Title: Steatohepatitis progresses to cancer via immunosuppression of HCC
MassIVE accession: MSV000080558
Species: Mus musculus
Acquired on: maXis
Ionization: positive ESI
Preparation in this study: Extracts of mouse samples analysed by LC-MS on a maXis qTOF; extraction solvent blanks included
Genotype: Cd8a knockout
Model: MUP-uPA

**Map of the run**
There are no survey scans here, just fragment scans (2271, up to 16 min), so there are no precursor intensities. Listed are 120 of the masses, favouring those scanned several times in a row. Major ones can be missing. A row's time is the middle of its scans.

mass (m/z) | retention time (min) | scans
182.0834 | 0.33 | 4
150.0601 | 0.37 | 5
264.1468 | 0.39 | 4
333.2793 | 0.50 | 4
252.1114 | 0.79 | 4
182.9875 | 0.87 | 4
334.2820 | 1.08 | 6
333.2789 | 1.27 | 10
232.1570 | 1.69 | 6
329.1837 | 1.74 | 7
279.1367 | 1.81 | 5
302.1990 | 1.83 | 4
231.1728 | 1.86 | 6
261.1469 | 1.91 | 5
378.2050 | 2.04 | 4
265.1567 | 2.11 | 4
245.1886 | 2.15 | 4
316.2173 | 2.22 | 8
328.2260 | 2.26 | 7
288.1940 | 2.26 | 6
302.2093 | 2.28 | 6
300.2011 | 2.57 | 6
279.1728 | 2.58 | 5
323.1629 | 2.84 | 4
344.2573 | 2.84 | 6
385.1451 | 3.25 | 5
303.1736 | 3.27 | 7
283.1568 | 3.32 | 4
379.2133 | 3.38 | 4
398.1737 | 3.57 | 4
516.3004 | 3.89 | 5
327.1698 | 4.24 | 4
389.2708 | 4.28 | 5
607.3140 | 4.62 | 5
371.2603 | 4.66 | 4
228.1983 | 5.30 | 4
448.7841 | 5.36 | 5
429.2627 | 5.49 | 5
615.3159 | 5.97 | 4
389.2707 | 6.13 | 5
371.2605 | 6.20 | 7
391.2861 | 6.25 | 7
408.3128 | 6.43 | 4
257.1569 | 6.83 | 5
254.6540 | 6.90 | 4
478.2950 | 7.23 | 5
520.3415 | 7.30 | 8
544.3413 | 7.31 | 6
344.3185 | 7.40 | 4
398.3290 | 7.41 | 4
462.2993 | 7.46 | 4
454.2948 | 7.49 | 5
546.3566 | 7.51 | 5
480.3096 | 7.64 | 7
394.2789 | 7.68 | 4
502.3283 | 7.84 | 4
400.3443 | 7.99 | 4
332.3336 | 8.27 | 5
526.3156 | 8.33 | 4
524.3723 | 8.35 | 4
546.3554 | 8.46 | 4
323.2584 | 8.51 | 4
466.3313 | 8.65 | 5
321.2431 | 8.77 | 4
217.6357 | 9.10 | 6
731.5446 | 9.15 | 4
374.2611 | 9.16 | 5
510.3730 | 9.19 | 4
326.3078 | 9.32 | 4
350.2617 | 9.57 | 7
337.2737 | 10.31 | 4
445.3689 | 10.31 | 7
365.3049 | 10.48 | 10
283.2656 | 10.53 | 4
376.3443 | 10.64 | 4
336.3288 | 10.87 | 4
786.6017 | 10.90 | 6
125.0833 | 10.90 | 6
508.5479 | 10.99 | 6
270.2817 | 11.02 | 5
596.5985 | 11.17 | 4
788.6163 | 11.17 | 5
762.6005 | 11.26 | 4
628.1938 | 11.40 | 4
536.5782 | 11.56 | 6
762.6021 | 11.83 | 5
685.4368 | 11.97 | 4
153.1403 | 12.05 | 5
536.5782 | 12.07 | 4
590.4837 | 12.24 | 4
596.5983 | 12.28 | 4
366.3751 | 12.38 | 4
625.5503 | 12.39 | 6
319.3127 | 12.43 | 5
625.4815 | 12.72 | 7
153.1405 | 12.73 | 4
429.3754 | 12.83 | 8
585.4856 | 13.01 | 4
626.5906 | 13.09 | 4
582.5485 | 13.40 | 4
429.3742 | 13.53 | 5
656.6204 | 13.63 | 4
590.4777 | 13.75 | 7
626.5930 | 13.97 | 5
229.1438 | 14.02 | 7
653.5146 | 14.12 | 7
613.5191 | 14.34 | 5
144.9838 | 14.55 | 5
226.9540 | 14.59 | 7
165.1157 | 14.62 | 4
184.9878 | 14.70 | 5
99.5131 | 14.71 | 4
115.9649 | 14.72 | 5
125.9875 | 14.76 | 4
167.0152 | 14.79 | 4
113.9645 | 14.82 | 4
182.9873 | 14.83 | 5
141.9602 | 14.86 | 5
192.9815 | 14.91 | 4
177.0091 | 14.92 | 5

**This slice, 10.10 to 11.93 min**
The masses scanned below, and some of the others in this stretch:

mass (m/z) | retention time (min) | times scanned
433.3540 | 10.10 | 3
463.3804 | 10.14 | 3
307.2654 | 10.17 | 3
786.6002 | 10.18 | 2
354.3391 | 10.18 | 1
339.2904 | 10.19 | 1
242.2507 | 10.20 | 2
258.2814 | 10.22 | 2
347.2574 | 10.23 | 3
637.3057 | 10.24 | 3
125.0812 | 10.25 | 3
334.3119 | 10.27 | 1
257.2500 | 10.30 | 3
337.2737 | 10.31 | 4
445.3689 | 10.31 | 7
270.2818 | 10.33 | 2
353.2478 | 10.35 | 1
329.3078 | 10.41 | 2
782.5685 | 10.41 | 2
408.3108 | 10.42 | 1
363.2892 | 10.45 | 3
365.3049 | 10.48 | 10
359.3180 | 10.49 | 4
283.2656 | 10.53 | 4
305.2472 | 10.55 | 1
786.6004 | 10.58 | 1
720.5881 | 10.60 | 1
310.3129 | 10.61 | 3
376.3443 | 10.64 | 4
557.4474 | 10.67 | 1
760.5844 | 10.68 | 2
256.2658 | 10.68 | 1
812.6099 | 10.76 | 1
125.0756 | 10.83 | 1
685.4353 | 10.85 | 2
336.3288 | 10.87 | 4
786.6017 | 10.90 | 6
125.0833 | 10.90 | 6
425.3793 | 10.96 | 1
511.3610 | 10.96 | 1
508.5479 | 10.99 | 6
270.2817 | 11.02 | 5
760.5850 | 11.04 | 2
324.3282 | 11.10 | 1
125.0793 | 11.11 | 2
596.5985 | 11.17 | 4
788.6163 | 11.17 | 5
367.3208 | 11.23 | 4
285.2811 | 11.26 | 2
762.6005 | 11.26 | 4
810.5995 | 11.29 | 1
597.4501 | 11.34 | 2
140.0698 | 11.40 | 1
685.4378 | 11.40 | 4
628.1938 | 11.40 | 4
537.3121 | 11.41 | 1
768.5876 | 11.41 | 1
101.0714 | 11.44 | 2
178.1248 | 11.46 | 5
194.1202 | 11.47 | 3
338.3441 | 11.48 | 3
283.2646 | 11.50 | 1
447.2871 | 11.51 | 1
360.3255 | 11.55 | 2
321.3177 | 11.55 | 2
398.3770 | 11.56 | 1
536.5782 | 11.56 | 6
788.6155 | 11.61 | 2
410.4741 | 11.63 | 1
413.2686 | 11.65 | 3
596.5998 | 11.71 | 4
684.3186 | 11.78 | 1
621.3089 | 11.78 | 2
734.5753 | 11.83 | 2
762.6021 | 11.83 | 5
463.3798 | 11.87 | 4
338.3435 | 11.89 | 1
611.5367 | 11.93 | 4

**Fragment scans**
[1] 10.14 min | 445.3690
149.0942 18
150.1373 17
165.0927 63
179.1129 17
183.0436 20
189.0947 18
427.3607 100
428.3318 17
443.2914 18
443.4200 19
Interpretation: Best ion formula, uncertain: C29H49O3+. Some main peaks are unassigned, so the spectrum may be mixed.

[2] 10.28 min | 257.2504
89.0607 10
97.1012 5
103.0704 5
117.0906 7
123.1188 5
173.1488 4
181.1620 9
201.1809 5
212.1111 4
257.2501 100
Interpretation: The ion is C16H33O2+. This scan alone may not settle the call.

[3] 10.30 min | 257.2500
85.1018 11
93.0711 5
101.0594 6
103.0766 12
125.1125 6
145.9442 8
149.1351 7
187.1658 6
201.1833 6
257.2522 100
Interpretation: Fragments with one fitting formula: 103.0766 C5H11O2+, 85.1018 C6H13+.

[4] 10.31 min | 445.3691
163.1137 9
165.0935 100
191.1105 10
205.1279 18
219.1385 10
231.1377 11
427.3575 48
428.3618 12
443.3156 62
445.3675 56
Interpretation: Best ion formula, uncertain: C29H49O3+. Some main peaks are unassigned, so the spectrum may be mixed.

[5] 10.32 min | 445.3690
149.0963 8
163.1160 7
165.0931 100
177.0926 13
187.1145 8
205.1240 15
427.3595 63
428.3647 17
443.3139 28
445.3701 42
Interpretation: Best ion formula, uncertain: C29H49O3+.

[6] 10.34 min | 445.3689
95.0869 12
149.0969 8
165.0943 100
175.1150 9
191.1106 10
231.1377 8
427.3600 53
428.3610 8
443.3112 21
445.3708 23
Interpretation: Best ion formula, uncertain: C29H49O3+. Some main peaks are unassigned, so the spectrum may be mixed.

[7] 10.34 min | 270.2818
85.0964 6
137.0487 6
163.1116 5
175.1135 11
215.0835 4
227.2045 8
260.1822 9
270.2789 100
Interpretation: Best ion formula, uncertain: C17H36NO+. This scan alone may not settle the call.

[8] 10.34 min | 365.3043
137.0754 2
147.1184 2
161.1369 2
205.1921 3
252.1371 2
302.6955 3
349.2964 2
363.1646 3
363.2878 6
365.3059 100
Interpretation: Best ion formula, uncertain: C21H42NaO3+. This scan alone may not settle the call.

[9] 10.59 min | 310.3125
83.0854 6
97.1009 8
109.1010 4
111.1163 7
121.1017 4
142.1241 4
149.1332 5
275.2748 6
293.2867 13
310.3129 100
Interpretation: The ion is C20H40NO+.
Assigned peaks: 83.0854 = C6H11+ | 97.1009 = C7H13+ | 109.1010 = C8H13+ | 111.1163 = C8H15+ loss of C12H25NO | 121.1017 = C9H13+ | 142.1241 = C8H16NO+ loss of C12H24 | 149.1332 = C11H17+ | 275.2748 = C20H35+ loss of H2O + NH3 | 293.2867 = C20H37O+ loss of NH3 | 310.3129 = precursor

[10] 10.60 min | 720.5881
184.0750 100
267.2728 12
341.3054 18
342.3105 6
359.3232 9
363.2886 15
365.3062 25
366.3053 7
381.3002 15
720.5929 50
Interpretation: [M+H]+ of PC O-32:0, C40H82NO7P (rule-based lipid annotation).
Assigned peaks: 341.3054 = C21H41O3+ | 363.2886 = C23H39O3+ | 365.3062 = C23H41O3+ | 381.3002 = C23H41O4+ | 720.5929 = precursor

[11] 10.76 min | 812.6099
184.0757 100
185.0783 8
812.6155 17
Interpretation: A weak lead: PC 38:4, C46H84NO8P, [M+H]+. What was isolated is the M+2 isotope of that ion.

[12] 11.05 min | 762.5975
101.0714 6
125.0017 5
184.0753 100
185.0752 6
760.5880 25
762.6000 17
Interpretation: A weak lead: PC 34:1, C42H82NO8P, [M+H]+. What was isolated is the M+2 isotope of that ion.

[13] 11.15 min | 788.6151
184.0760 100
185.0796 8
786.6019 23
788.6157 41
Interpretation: Likely formula C44H86NO8P ([M+H]+, ion C44H87NO8P+). Class: Glycerophospholipids.
Assigned peaks: 184.0760 = C12H10NO+ | 788.6157 = precursor

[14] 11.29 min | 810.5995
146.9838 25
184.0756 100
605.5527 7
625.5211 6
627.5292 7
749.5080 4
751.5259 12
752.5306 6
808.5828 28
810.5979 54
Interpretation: The ion is C44H86NNaO8P+.
Assigned peaks: 146.9838 = C4H4O4P+ | 184.0756 = C12H10NO+ | 751.5259 = C41H77NaO8P+ loss of C3H9N | 810.5979 = precursor

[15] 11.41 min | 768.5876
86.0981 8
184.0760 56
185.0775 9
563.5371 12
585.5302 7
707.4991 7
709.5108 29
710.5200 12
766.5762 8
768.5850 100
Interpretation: Best ion formula, uncertain: C42H84NNaO7P+.
Assigned peaks: 86.0981 = C5H12N+ | 184.0760 = C12H10NO+ | 709.5108 = C39H75NaO7P+ loss of C3H9N | 768.5850 = precursor

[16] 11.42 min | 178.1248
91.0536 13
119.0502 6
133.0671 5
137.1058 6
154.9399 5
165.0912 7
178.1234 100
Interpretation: The ion is C11H16NO+. This scan alone may not settle the call.

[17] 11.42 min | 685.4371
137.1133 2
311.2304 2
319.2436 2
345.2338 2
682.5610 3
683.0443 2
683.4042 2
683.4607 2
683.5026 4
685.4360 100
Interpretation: The ion is C42H63NaO4P+. Another ion of the same compound would help confirm this.

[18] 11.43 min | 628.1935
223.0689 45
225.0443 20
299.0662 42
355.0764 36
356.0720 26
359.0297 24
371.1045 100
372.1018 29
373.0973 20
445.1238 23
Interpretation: Likely siloxane background ion.

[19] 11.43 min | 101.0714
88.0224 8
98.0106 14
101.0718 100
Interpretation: Best ion formula, uncertain: C4H9N2O+.

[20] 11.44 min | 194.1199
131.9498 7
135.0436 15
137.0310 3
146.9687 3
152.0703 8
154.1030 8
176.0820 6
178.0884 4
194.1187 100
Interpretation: Likely formula C11H15NO2 ([M+H]+, ion C11H16NO2+). This scan alone may not settle the call.
Assigned peaks: 135.0436 = C8H7O2+ loss of C3H9N | 152.0703 = C8H10NO2+ loss of C3H6 | 194.1187 = precursor
Structure candidates for C11H15NO2 [M+H]+, most likely first: 1,3-Benzodioxolylbutanamine, CCC(N)Cc1ccc2c(c1)OCO2, p=0.09 | N-(1,3-benzodioxol-5-ylmethyl)propan-2-amine, CC(C)NCc1ccc2c(c1)OCO2, p=0.04 | CC(N)CCc1ccc2cc1OCO2, p=0.03 | something else, p=0.84

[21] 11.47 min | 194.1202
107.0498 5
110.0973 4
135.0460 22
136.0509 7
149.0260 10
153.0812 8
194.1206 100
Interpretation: Neutral losses: C3H9N to 135.0460. Fragments with one fitting formula: 110.0973 C7H12N+.

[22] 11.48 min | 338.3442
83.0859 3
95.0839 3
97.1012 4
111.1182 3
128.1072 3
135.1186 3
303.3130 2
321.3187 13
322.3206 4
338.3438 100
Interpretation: The ion is C22H44NO+.

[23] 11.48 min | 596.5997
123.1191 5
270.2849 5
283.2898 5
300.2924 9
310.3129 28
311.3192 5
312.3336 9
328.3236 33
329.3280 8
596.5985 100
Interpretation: Ranked ion formulas (unconfirmed): C38H78NO3+ 0.45.

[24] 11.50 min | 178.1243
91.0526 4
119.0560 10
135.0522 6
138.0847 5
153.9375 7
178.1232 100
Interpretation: The ion is C11H16NO+. This scan alone may not settle the call.

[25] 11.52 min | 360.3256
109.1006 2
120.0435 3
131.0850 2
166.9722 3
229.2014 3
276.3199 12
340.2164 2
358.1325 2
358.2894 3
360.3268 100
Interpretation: Best ion formula, uncertain: C22H43NNaO+. Another ion of the same compound would help confirm this.

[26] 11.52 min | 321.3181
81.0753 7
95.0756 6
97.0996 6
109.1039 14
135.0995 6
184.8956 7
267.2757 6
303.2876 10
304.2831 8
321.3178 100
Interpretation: Best ion formula, uncertain: C22H41O+. This scan alone may not settle the call.

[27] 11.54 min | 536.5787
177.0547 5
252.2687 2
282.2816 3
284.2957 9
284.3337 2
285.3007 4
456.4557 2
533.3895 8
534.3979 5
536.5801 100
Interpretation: Not annotated.

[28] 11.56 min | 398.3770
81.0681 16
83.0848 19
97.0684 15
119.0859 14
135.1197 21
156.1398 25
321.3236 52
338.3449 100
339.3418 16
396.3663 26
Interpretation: Fragments with one fitting formula: 156.1398 C9H18NO+, 119.0859 C9H11+, 83.0848 C6H11+.

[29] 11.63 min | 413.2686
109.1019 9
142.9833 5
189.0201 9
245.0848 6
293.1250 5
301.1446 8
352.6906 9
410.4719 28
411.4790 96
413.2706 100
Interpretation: Best ion formula, uncertain: C24H38NaO4+. This scan alone may not settle the call. Some main peaks are unassigned, so the spectrum may be mixed.

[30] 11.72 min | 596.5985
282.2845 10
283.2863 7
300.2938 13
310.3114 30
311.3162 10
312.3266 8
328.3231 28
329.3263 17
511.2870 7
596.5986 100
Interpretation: Ranked ion formulas (unconfirmed): C38H78NO3+ 0.40.

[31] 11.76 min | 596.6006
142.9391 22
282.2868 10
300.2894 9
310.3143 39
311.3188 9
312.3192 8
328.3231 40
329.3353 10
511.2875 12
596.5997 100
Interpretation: No confident match or formula.

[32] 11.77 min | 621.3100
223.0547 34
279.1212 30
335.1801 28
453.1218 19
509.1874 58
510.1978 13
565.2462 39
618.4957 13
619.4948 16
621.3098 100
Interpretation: Likely formula C33H50O7P2 ([M+H]+, ion C33H51O7P2+). This scan alone may not settle the call.
Assigned peaks: 453.1218 = C21H27O7P2+ loss of C12H24 | 509.1874 = C25H35O7P2+ loss of C8H16 | 565.2462 = C29H43O7P2+ loss of C4H8 | 621.3098 = precursor

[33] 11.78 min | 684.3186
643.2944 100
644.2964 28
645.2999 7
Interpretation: Ranked ion formulas (unconfirmed): C40H46NO9+ 0.09.

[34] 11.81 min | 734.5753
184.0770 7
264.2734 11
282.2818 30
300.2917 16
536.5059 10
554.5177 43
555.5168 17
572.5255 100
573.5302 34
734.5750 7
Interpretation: Likely formula C40H79NO10 ([M+H]+, ion C40H80NO10+). This scan alone may not settle the call.
Assigned peaks: 184.0770 = C12H10NO+ | 282.2818 = C18H36NO+ | 300.2917 = C18H38NO2+ | 536.5059 = C34H66NO3+ loss of C6H14O7 | 554.5177 = C34H68NO4+ loss of C6H12O6 | 555.5168 = C38H67O2+ | 572.5255 = C34H70NO5+ loss of C6H10O5 | 734.5750 = precursor

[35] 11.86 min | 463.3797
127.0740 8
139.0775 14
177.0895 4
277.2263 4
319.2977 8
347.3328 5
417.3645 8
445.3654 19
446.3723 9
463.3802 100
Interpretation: Best ion formula, uncertain: C29H51O4+.
Assigned peaks: 127.0740 = C7H11O2+ | 177.0895 = C11H13O2+ | 319.2977 = C22H39O+ loss of C7H12O3 | 347.3328 = C24H43O+ loss of C5H8O3 | 445.3654 = C29H49O3+ loss of H2O | 463.3802 = precursor
Structure candidates for C29H50O4 [M+H]+, most likely first: Alpha-Tocospiro A, CC(=O)C1(O)C(C)=C(C)C(=O)C12CCC(C)(CCCC(C)CCCC(C)CCCC(C)C)O2, p=0.14 | CC(=O)C12OC(C)(CCCC(C)CCCC(C)CCCC(C)C)CCC1(O)C(=O)C(C)=C2C, p=0.05 | CC1=C2CCC(C)(CCCC(C)CCCC(C)CCCC(C)C)OC23OC3(C)C(C)(O)C1=O, p=0.04 | something else, p=0.77

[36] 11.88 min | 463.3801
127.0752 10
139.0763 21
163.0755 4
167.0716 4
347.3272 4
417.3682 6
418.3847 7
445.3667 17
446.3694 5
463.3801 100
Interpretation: Best ion formula, uncertain: C29H51O4+.
Assigned peaks: 127.0752 = C7H11O2+ | 139.0763 = C8H11O2+ | 163.0755 = C10H11O2+ | 167.0716 = C9H11O3+ | 347.3272 = C24H43O+ loss of C5H8O3 | 417.3682 = C28H49O2+ loss of CH2O2 | 445.3667 = C29H49O3+ loss of H2O | 463.3801 = precursor
Structure candidates for C29H50O4 [M+H]+, most likely first: Alpha-Tocospiro A, CC(=O)C1(O)C(C)=C(C)C(=O)C12CCC(C)(CCCC(C)CCCC(C)CCCC(C)C)O2, p=0.21 | CC(=O)C12OC(C)(CCCC(C)CCCC(C)CCCC(C)C)CCC1(O)C(=O)C(C)=C2C, p=0.03 | something else, p=0.76

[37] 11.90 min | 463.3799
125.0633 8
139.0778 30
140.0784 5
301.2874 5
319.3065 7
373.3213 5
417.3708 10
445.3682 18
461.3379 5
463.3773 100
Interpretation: Best ion formula, uncertain: C29H51O4+.

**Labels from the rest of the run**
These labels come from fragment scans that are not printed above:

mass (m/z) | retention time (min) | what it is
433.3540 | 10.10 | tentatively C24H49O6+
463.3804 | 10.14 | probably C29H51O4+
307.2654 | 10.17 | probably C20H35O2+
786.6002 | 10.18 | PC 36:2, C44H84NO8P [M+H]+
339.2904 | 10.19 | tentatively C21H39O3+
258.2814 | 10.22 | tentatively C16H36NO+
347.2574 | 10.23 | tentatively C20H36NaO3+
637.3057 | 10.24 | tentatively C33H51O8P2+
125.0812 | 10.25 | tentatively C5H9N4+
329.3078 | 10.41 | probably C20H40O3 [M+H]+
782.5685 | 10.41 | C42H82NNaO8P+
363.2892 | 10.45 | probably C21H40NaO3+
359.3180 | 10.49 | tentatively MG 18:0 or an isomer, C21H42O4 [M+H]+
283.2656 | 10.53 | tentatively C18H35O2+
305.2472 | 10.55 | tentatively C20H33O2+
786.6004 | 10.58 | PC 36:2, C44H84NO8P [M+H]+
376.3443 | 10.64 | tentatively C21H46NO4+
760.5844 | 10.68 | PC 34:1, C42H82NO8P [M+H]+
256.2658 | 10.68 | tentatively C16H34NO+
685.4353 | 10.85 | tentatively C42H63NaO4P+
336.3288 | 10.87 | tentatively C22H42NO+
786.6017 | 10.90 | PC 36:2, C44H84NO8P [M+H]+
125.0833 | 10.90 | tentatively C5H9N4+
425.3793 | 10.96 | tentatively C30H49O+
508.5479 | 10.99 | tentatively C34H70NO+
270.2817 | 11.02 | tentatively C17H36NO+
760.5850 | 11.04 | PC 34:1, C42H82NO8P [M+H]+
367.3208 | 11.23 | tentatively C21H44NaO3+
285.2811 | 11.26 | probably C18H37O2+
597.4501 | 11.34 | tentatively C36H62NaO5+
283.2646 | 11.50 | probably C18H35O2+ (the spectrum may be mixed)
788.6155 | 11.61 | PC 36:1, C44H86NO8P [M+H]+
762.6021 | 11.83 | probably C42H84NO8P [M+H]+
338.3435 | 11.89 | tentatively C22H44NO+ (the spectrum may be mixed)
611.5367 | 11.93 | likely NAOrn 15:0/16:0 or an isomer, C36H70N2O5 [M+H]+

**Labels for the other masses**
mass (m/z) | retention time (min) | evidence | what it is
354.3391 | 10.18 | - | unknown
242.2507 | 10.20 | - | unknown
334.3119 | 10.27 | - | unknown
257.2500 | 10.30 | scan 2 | probably C16H33O2+
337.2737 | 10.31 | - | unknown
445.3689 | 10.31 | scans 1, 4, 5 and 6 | tentatively C29H49O3+ (the spectrum may be mixed)
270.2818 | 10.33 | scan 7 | tentatively C17H36NO+
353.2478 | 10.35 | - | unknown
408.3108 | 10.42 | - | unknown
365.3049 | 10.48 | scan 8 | tentatively C21H42NaO3+
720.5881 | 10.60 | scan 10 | PC O-32:0, C40H82NO7P [M+H]+
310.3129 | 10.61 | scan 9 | C20H40NO+
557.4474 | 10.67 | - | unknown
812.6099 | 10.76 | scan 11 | perhaps an isotope peak of C46H85NO8P+
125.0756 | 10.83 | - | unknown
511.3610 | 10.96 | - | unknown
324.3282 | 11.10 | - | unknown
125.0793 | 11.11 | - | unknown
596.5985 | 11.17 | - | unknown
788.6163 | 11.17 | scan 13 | probably C44H86NO8P [M+H]+
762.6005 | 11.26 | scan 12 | perhaps an isotope peak of C42H83NO8P+
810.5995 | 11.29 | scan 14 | C44H86NNaO8P+
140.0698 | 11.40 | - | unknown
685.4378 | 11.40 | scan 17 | probably C42H63NaO4P+
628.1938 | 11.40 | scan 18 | probably a siloxane background ion
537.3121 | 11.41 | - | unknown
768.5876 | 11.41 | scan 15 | tentatively C42H84NNaO7P+
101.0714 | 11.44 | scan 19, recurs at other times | tentatively C4H9N2O+ (perhaps background, or a peak's tail)
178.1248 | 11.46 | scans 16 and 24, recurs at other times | probably C11H16NO+ (perhaps background, or a peak's tail)
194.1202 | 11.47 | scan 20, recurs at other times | probably C11H15NO2 [M+H]+ (perhaps background, or a peak's tail)
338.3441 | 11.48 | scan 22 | probably C22H44NO+
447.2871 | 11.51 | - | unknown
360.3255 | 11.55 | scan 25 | tentatively C22H43NNaO+
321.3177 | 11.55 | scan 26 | tentatively C22H41O+
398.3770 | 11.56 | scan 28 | unknown
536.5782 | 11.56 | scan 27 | unknown
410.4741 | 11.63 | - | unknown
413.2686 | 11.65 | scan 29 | tentatively C24H38NaO4+ (the spectrum may be mixed)
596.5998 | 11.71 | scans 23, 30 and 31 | unknown
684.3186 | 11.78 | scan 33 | unknown
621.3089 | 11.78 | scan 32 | probably C33H50O7P2 [M+H]+
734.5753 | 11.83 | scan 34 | probably C40H79NO10 [M+H]+
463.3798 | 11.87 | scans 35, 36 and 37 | tentatively C29H51O4+